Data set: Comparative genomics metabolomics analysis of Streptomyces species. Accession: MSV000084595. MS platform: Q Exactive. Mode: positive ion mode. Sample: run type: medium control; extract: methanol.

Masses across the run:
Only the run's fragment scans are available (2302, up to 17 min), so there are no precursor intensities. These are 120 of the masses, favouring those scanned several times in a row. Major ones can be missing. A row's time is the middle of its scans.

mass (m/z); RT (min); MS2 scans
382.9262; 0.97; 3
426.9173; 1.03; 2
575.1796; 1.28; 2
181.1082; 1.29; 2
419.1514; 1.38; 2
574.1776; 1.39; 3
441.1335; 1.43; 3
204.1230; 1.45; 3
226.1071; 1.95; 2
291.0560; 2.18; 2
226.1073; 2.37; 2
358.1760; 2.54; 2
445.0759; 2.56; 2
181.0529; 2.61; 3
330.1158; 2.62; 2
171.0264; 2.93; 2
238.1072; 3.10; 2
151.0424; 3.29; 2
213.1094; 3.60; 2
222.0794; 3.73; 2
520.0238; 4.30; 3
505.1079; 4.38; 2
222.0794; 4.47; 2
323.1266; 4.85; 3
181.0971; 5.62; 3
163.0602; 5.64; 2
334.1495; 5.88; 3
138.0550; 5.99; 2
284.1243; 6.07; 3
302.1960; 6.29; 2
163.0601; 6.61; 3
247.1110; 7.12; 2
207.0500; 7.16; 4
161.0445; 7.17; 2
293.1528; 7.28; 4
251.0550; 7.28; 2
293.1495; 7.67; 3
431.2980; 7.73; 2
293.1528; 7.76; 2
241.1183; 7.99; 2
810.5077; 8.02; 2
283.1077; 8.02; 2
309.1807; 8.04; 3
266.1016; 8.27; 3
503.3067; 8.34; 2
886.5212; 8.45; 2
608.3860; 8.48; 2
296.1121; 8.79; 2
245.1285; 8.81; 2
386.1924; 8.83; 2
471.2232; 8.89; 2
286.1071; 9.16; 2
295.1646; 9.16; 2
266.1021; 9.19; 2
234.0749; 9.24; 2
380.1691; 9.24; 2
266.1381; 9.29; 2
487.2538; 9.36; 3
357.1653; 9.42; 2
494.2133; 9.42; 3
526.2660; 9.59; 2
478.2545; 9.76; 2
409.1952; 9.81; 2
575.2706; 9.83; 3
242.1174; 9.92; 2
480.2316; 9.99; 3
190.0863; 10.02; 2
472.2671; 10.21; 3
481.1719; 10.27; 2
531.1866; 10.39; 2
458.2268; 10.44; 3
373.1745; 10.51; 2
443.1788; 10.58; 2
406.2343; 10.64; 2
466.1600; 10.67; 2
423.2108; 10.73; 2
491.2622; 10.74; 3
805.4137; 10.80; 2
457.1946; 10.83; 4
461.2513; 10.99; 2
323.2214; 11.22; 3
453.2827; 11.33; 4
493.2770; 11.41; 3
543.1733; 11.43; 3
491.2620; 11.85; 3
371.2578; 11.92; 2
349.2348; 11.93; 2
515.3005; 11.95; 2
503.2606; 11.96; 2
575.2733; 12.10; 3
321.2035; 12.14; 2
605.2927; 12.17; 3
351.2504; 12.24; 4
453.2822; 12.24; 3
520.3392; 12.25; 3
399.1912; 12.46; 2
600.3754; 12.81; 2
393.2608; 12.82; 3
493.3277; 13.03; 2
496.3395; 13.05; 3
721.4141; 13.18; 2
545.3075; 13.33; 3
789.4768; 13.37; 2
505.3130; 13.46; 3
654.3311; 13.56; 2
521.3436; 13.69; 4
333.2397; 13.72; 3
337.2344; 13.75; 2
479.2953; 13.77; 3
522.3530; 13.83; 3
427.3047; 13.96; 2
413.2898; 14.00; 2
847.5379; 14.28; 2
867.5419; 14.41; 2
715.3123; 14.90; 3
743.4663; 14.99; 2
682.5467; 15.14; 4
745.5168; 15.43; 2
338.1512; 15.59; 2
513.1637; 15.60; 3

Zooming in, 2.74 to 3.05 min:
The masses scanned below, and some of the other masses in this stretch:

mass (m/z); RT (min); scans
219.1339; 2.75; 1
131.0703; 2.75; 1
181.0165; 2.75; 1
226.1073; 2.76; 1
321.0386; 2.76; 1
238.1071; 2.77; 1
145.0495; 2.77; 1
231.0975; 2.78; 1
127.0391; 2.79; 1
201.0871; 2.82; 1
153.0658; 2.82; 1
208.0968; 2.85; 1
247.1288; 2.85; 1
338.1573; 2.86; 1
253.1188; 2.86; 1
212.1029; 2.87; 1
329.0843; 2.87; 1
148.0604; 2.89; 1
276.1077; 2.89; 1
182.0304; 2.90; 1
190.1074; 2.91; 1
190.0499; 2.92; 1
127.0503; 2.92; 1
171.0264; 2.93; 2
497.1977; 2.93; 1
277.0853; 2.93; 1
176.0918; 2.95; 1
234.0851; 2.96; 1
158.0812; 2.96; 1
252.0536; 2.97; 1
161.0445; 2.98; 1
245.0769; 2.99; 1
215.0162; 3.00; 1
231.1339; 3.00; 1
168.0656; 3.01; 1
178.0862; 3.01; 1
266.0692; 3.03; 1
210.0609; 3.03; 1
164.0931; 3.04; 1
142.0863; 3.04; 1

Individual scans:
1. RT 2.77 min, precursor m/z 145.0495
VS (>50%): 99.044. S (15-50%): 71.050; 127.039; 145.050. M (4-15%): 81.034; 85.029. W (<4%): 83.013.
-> Composition C6H9O4+; not identified further. Estimated probability 1.00.
Peak assignments: 71.050 C4H7O+ (C2H2O3 lost); 81.034 C5H5O+ (CH2O2 + H2O lost); 85.029 C4H5O2+ (C2H4O2 lost); 99.044 C5H7O2+ (CH2O2 lost); 127.039 C6H7O3+ (H2O lost); 145.050 precursor

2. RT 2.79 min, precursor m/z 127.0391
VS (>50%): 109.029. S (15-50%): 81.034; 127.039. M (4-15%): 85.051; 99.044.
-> Composition C6H7O3+; not identified further. Estimated probability 1.00.
Peak assignments: 81.034 C5H5O+ (CH2O2 lost); 99.044 C5H7O2+ (CO lost); 109.029 C6H5O2+ (H2O lost); 127.039 precursor

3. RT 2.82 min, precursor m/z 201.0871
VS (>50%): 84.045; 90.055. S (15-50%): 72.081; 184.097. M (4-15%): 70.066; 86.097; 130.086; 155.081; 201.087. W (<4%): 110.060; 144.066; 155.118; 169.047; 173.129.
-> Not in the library, but it fragments like Pyroglutamylvaline (CC(C)C(NC(=O)C1CCC(=O)N1)C(=O)O) offset by -28.0313 = -C2H4. (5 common, 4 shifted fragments) Ion C8H13N2O4+, neutral C8H12N2O4. The formula is firmer than the structure.
Peak assignments: 70.066 C4H8N+ (C4H5NO4 lost); 72.081 C4H10N+ (C4H3NO4 lost); 84.045 C4H6NO+ (C4H7NO3 lost); 86.097 C5H12N+ (C3HNO4 lost); 90.055 C3H8NO2+ (C5H5NO2 lost); 110.060 C6H8NO+ (C2H5NO3 lost); 155.081 C7H11N2O2+ (CH2O2 lost); 201.087 precursor

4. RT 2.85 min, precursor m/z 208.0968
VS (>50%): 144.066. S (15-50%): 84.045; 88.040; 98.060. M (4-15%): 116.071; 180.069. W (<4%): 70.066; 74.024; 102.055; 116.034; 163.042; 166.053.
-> Composition C11H14NO3+; not identified further. Estimated probability 0.99. Class: Carboxylic acids and derivatives.
Possible structures for C11H13NO3 [M+H]+ (probability): N-acetylphenylalanine, CC(=O)NC(Cc1ccccc1)C(=O)O: 0.48; something else: 0.52
Peak assignments: 84.045 C4H6NO+ (C7H8O2 lost); 88.040 C3H6NO2+ (C8H8O lost); 98.060 C5H8NO+ (C6H6O2 lost); 116.071 C5H10NO2+ (C6H4O lost); 144.066 C6H10NO3+ (C5H4 lost)

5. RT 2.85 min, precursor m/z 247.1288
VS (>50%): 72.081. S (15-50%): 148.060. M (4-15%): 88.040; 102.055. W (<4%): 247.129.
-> [M+H]+ of C10H18N2O5; probably Val-Glu, CC(C)C(N)C(=O)NC(CCC(=O)O)C(=O)O or a near isomer. Estimated probability 0.82. Class: Carboxylic acids and derivatives.
Peak assignments: 72.081 C4H10N+ (C6H9NO5 lost); 88.040 C3H6NO2+ (C7H13NO3 lost); 102.055 C4H8NO2+ (C6H11NO3 lost); 148.060 C5H10NO4+ (C5H9NO lost); 247.129 precursor

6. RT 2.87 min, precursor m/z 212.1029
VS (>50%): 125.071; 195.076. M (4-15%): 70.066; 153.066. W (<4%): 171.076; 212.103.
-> C9H14N3O3+; most likely C9H13N3O3 as [M+H]+. No structure assigned. Estimated probability 0.97. Class: Carboxylic acids and derivatives.
Possible structures for C9H13N3O3 [M+H]+ (probability): NC(=O)CC1NC(=O)C2CCCN2C1=O (in silico): 0.12; something else: 0.88
Peak assignments: 70.066 C4H8N+ (C5H6N2O3 lost); 125.071 C6H9N2O+ (C3H5NO2 lost); 153.066 C7H9N2O2+ (C2H5NO lost); 195.076 C9H11N2O3+ (NH3 lost); 212.103 precursor

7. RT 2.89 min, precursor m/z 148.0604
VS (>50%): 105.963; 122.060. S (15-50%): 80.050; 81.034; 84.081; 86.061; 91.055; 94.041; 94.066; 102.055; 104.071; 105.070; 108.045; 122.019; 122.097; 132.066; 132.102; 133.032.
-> C5H10NO4+; most likely C5H9NO4 as [M+H]+. No structure assigned. Some main peaks are unassigned, so the spectrum may be mixed.

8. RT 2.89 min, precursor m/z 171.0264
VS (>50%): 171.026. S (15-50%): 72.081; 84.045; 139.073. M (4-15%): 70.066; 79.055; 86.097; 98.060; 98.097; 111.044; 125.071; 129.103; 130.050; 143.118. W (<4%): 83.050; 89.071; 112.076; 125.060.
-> Not annotated.

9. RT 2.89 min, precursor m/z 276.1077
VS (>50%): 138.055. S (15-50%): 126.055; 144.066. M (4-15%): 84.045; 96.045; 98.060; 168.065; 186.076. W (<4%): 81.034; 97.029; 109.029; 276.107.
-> Composition C11H18NO7+; not identified further. Estimated probability 1.00. Class: Organooxygen compounds.
Peak assignments: 84.045 C4H6NO+ (C7H12O6 lost); 96.045 C5H6NO+ (C6H12O6 lost); 98.060 C5H8NO+ (C6H10O6 lost); 126.055 C6H8NO2+ (C5H10O5 lost); 138.055 C7H8NO2+ (C4H10O5 lost); 144.066 C6H10NO3+ (C5H8O4 lost); 168.065 C8H10NO3+ (C3H8O4 lost); 186.076 C8H12NO4+ (C3H6O3 lost); 276.107 precursor

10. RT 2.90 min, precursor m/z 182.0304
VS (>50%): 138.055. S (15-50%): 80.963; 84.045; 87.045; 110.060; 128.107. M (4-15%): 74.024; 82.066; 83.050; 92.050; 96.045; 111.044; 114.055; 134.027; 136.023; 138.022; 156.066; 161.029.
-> Best ion formula, uncertain: C5H12NO2S2+. This spectrum alone may not be enough to confirm it. Some main peaks are unassigned, so the spectrum may be mixed.

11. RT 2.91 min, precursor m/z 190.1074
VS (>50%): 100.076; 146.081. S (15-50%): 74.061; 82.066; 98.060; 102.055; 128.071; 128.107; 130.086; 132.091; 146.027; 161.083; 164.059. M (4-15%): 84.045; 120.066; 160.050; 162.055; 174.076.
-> Composition C8H16NO4+; not identified further. Estimated probability 1.00.
Peak assignments: 74.061 C3H8NO+ (C5H8O3 lost); 82.066 C5H8N+ (C3H8O4 lost); 84.045 C4H6NO+ (C4H10O3 lost); 98.060 C5H8NO+ (C3H8O3 lost); 100.076 C5H10NO+ (C3H6O3 lost); 102.055 C4H8NO2+ (C4H8O2 lost); 120.066 C4H10NO3+ (C4H6O lost); 128.071 C6H10NO2+ (C2H6O2 lost); 128.107 C7H14NO+ (CH2O3 lost); 130.086 C6H12NO2+ (C2H4O2 lost); 146.081 C6H12NO3+ (C2H4O lost); 174.076 C7H12NO4+ (CH4 lost)

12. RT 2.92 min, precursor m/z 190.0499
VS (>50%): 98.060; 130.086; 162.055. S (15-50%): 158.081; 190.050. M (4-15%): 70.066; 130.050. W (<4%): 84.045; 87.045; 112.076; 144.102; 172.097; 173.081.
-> C10H8NO3+; most likely C10H7NO3 as [M+H]+. No structure assigned.

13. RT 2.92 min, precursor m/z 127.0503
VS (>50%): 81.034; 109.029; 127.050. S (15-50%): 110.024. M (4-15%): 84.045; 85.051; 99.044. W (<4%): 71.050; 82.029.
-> C5H7N2O2+; most likely C5H6N2O2 as [M+H]+. No structure assigned.

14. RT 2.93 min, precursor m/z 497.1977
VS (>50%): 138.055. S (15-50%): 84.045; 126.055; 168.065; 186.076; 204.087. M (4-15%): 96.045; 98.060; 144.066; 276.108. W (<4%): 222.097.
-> C19H32N2O13, seen as [M+H]+. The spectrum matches (NAG)(NAM)-None, CC(=O)NC1C(OC2C(CO)OC(O)C(NC(C)=O)C2OC(C)C(=O)O)OC(CO)C(O)C1O (MSI level 2).
Peak assignments: 84.045 C4H6NO+; 98.060 C5H8NO+; 126.055 C6H8NO2+; 138.055 C7H8NO2+; 144.066 C6H10NO3+; 168.065 C8H10NO3+; 186.076 C8H12NO4+; 204.087 C8H14NO5+ HexNAc oxonium; 276.108 C11H18NO7+ from *C1C(CO)OC(O)C(NC(C)=O)C1OC(C)C(=O)O

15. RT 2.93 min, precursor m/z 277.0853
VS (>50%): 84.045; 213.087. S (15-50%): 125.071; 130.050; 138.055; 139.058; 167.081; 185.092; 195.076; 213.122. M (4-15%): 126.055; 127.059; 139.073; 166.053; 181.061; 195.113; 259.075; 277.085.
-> Composition C10H17N2O5S+; not identified further. Estimated probability 0.99. Class: Carboxylic acids and derivatives.
Peak assignments: 84.045 C4H6NO+ (C6H11NO4S lost); 125.071 C6H9N2O+ (C4H8O4S lost); 126.055 C6H8NO2+ (C4H9NO3S lost); 127.059 C7H11S+ (C3H6N2O5 lost); 130.050 C5H8NO3+ (C5H9NO2S lost); 138.055 C7H8NO2+ (C3H9NO3S lost); 139.058 C8H11S+ (C2H6N2O5 lost); 166.053 C5H12NO3S+ (C5H5NO2 lost); 167.081 C8H11N2O2+ (C2H6O3S lost); 181.061 C8H9N2O3+; 185.092 C8H13N2O3+ (C2H4O2S lost); 195.076 C9H11N2O3+; 195.113 C10H15N2O2+ (H2O3S lost); 213.087 C9H13N2O4+ (CH4OS lost); 259.075 C10H15N2O4S+ (H2O lost); 277.085 precursor

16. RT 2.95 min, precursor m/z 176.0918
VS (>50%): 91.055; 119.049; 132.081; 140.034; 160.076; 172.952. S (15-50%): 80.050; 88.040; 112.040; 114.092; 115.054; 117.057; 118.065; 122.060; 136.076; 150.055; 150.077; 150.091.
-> C7H14NO4+; most likely C7H13NO4 as [M+H]+. No structure assigned. Some main peaks are unassigned, so the spectrum may be mixed.

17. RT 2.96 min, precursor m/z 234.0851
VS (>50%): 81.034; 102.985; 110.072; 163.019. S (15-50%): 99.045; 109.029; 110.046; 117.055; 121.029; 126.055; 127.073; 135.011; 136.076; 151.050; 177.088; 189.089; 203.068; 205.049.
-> C9H13N3NaO3+; most likely C9H13N3O3 as [M+Na]+. No structure assigned. Another ion of the same compound would help confirm this. Estimated probability 0.81.
Peak assignments: 81.034 C5H5O+ (C4H8N3NaO2 lost); 99.045 C5H7O2+ (C4H6N3NaO lost); 109.029 C6H5O2+ (C3H8N3NaO lost); 110.072 C5H8N3+ (C4H5NaO3 lost); 117.055 C5H9O3+ (C4H4N3Na lost); 121.029 C7H5O2+ (C2H8N3NaO lost); 126.055 C6H8NO2+ (C3H5N2NaO lost); 136.076 C8H10NO+ (CH3N2NaO2 lost); 151.050 C7H7N2O2+ (C2H6NNaO lost); 203.068 C8H10N3NaO2+•

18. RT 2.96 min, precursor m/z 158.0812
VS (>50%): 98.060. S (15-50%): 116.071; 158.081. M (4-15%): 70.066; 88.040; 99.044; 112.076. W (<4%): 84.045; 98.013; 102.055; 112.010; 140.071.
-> Level 3: related to the [M+H]+ ion of N-acetyl-dl-glutamic acid, CC(=O)NC(CCC(=O)O)C(=O)O, with -O2 (-31.9898 Da). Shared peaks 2, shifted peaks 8. So [M+H]+ of C7H11NO3. Likely change: two oxygens fewer. The link is tentative.
Peak assignments: 70.066 C4H8N+ (C3H4O3 lost); 84.045 C4H6NO+ (C3H6O2 lost); 88.040 C3H6NO2+ (C4H6O lost); 98.060 C5H8NO+ (C2H4O2 lost); 102.055 C4H8NO2+ (C3H4O lost); 112.076 C6H10NO+ (CH2O2 lost); 116.071 C5H10NO2+ (C2H2O lost); 140.071 C7H10NO2+ (H2O lost); 158.081 precursor

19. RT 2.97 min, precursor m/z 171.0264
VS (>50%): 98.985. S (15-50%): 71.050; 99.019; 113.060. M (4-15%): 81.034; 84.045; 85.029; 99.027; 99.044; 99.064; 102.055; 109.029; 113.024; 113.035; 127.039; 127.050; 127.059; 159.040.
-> Best ion formula, uncertain: C5H8NaO5+. Another ion of the same compound would help confirm this. Estimated probability 0.87.
Peak assignments: 85.029 C4H5O2+ (CH3NaO3 lost); 113.024 C5H5O3+

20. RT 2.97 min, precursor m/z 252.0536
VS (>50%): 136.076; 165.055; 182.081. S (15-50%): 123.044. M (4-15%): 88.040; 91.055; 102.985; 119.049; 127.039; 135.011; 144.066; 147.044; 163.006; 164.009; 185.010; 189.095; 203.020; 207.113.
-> Small ions: 144.066 C6H10NO3+, 136.076 C8H10NO+, 123.044 C7H7O2+, 88.040 C3H6NO2+.

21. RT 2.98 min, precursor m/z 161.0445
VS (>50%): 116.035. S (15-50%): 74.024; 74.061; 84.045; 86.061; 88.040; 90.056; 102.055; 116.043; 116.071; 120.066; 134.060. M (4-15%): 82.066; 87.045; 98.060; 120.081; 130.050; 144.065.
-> Best ion formula, uncertain: C6H9O5+. Some main peaks are unassigned, so the spectrum may be mixed.

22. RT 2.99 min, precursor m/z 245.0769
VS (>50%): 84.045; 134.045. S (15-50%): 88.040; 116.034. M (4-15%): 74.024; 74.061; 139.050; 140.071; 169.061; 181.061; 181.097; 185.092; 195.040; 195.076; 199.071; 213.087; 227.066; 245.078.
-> Tentatively PyroGlu-Asp, O=C(O)CC(NC(=O)C1CCC(=O)N1)C(=O)O or a related isomer (C9H12N2O6, [M+H]+). Estimated probability 0.52.
Possible structures for C9H12N2O6 [M+H]+ (probability): PyroGlu-Asp, O=C(O)CC(NC(=O)C1CCC(=O)N1)C(=O)O: 0.38; something else: 0.62
Peak assignments: 74.024 C2H4NO2+ (C7H9NO4 lost); 74.061 C3H8NO+ (C6H5NO5 lost); 84.045 C4H6NO+ (C5H7NO5 lost); 88.040 C3H6NO2+ (C6H7NO4 lost); 116.034 C4H6NO3+ (C5H7NO3 lost); 134.045 C4H8NO4+ (C5H5NO2 lost); 139.050 C6H7N2O2+ (C3H6O4 lost); 140.071 C7H10NO2+ (C2H3NO4 lost); 169.061 C7H9N2O3+ (C2H4O3 lost); 181.061 C8H9N2O3+ (CH2O2 + H2O lost); 195.040 C8H7N2O4+; 199.071 C8H11N2O4+ (CH2O2 lost); 227.066 C9H11N2O5+ (H2O lost); 245.078 precursor

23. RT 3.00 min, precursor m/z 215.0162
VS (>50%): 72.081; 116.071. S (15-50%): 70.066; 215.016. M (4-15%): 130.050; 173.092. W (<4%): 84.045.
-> No annotation.

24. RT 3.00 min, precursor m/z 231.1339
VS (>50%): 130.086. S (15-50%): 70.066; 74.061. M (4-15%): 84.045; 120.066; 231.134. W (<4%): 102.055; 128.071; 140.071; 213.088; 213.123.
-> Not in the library, but it fragments like H-thr-pro-oh (CC(O)C(N)C(=O)N1CCCC1C(=O)O) offset by +14.0157 = +CH2. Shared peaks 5, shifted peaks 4. That gives C10H18N2O4 ([M+H]+). Suggests one more CH2 (methylated form or homolog). The scaffold is a hypothesis.
Peak assignments: 70.066 C4H8N+ (C6H11NO4 lost); 74.061 C3H8NO+ (C7H11NO3 lost); 84.045 C4H6NO+ (C6H13NO3 lost); 102.055 C4H8NO2+ (C6H11NO2 lost); 128.071 C6H10NO2+ (C4H9NO2 lost); 130.086 C6H12NO2+ (C4H7NO2 lost); 140.071 C7H10NO2+ (C3H9NO2 lost); 213.123 C10H17N2O3+ (H2O lost); 231.134 precursor

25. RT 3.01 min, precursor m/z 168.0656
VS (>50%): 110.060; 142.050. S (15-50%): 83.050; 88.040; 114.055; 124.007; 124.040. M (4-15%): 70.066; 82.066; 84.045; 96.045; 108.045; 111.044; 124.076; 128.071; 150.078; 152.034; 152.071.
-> Composition C8H10NO3+; not identified further. Estimated probability 0.99.
Peak assignments: 70.066 C4H8N+ (C4H2O3 lost); 82.066 C5H8N+ (C3H2O3 lost); 83.050 C5H7O+ (C3H3NO2 lost); 84.045 C4H6NO+ (C4H4O2 lost); 88.040 C3H6NO2+ (C5H4O lost); 96.045 C5H6NO+ (C3H4O2 lost); 108.045 C6H6NO+ (C2H4O2 lost); 110.060 C6H8NO+ (C2H2O2 lost); 111.044 C6H7O2+ (C2H3NO lost); 114.055 C5H8NO2+ (C3H2O lost); 124.040 C6H6NO2+ (C2H4O lost); 124.076 C7H10NO+ (CO2 lost); 142.050 C6H8NO3+ (C2H2 lost); 152.034 C7H6NO3+ (CH4 lost)

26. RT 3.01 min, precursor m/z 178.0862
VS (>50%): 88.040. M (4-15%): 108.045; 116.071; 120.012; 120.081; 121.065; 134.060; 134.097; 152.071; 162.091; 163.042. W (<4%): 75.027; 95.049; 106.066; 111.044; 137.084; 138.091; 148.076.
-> Composition C10H12NO2+; not identified further. Estimated probability 0.99.
Peak assignments: 88.040 C3H6NO2+ (C7H6 lost); 108.045 C6H6NO+ (C4H6O lost); 120.081 C8H10N+ (C2H2O2 lost); 121.065 C8H9O+ (C2H3NO lost); 134.060 C8H8NO+ (C2H4O lost); 134.097 C9H12N+ (CO2 lost); 152.071 C8H10NO2+ (C2H2 lost)

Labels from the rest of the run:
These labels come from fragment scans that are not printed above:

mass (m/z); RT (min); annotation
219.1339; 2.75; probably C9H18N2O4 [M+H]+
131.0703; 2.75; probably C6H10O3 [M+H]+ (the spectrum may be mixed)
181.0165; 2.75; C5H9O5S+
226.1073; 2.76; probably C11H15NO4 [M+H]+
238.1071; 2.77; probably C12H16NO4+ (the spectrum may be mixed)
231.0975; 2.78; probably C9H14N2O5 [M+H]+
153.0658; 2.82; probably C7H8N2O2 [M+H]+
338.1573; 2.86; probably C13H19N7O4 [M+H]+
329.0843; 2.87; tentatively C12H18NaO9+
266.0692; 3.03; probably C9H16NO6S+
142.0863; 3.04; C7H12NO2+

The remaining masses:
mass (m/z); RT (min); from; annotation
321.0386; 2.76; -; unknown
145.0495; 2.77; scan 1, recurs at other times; C6H9O4+ (perhaps background, or a peak's tail)
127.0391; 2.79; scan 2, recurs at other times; C6H7O3+ (perhaps background, or a peak's tail)
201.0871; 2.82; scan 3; C8H13N2O4+
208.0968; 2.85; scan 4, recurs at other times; C11H14NO3+ (perhaps background, or a peak's tail)
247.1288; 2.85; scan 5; likely Val-Glu or an isomer, C10H18N2O5 [M+H]+
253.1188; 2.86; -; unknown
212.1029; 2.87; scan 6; probably C9H13N3O3 [M+H]+
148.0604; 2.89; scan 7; probably C5H9NO4 [M+H]+ (the spectrum may be mixed)
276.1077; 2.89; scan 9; C11H18NO7+
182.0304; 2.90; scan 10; tentatively C5H12NO2S2+ (the spectrum may be mixed)
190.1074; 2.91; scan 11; C8H16NO4+
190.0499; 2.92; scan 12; probably C10H7NO3 [M+H]+
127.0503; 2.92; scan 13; probably C5H6N2O2 [M+H]+
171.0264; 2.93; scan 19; tentatively C5H8NaO5+
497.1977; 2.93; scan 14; putatively (NAG)(NAM)-None, C19H32N2O13 [M+H]+
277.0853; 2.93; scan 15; C10H17N2O5S+
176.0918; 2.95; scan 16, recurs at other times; probably C7H13NO4 [M+H]+ (the spectrum may be mixed) (perhaps background, or a peak's tail)
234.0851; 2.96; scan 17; probably C9H13N3O3 [M+Na]+
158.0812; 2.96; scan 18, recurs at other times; probably C7H11NO3 [M+H]+ (perhaps background, or a peak's tail)
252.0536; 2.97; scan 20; unknown
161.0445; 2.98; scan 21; tentatively C6H9O5+ (the spectrum may be mixed)
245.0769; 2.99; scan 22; tentatively PyroGlu-Asp or an isomer, C9H12N2O6 [M+H]+
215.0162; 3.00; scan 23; unknown
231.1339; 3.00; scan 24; probably C10H18N2O4 [M+H]+
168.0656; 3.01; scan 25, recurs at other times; C8H10NO3+ (perhaps background, or a peak's tail)
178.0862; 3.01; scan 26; C10H12NO2+
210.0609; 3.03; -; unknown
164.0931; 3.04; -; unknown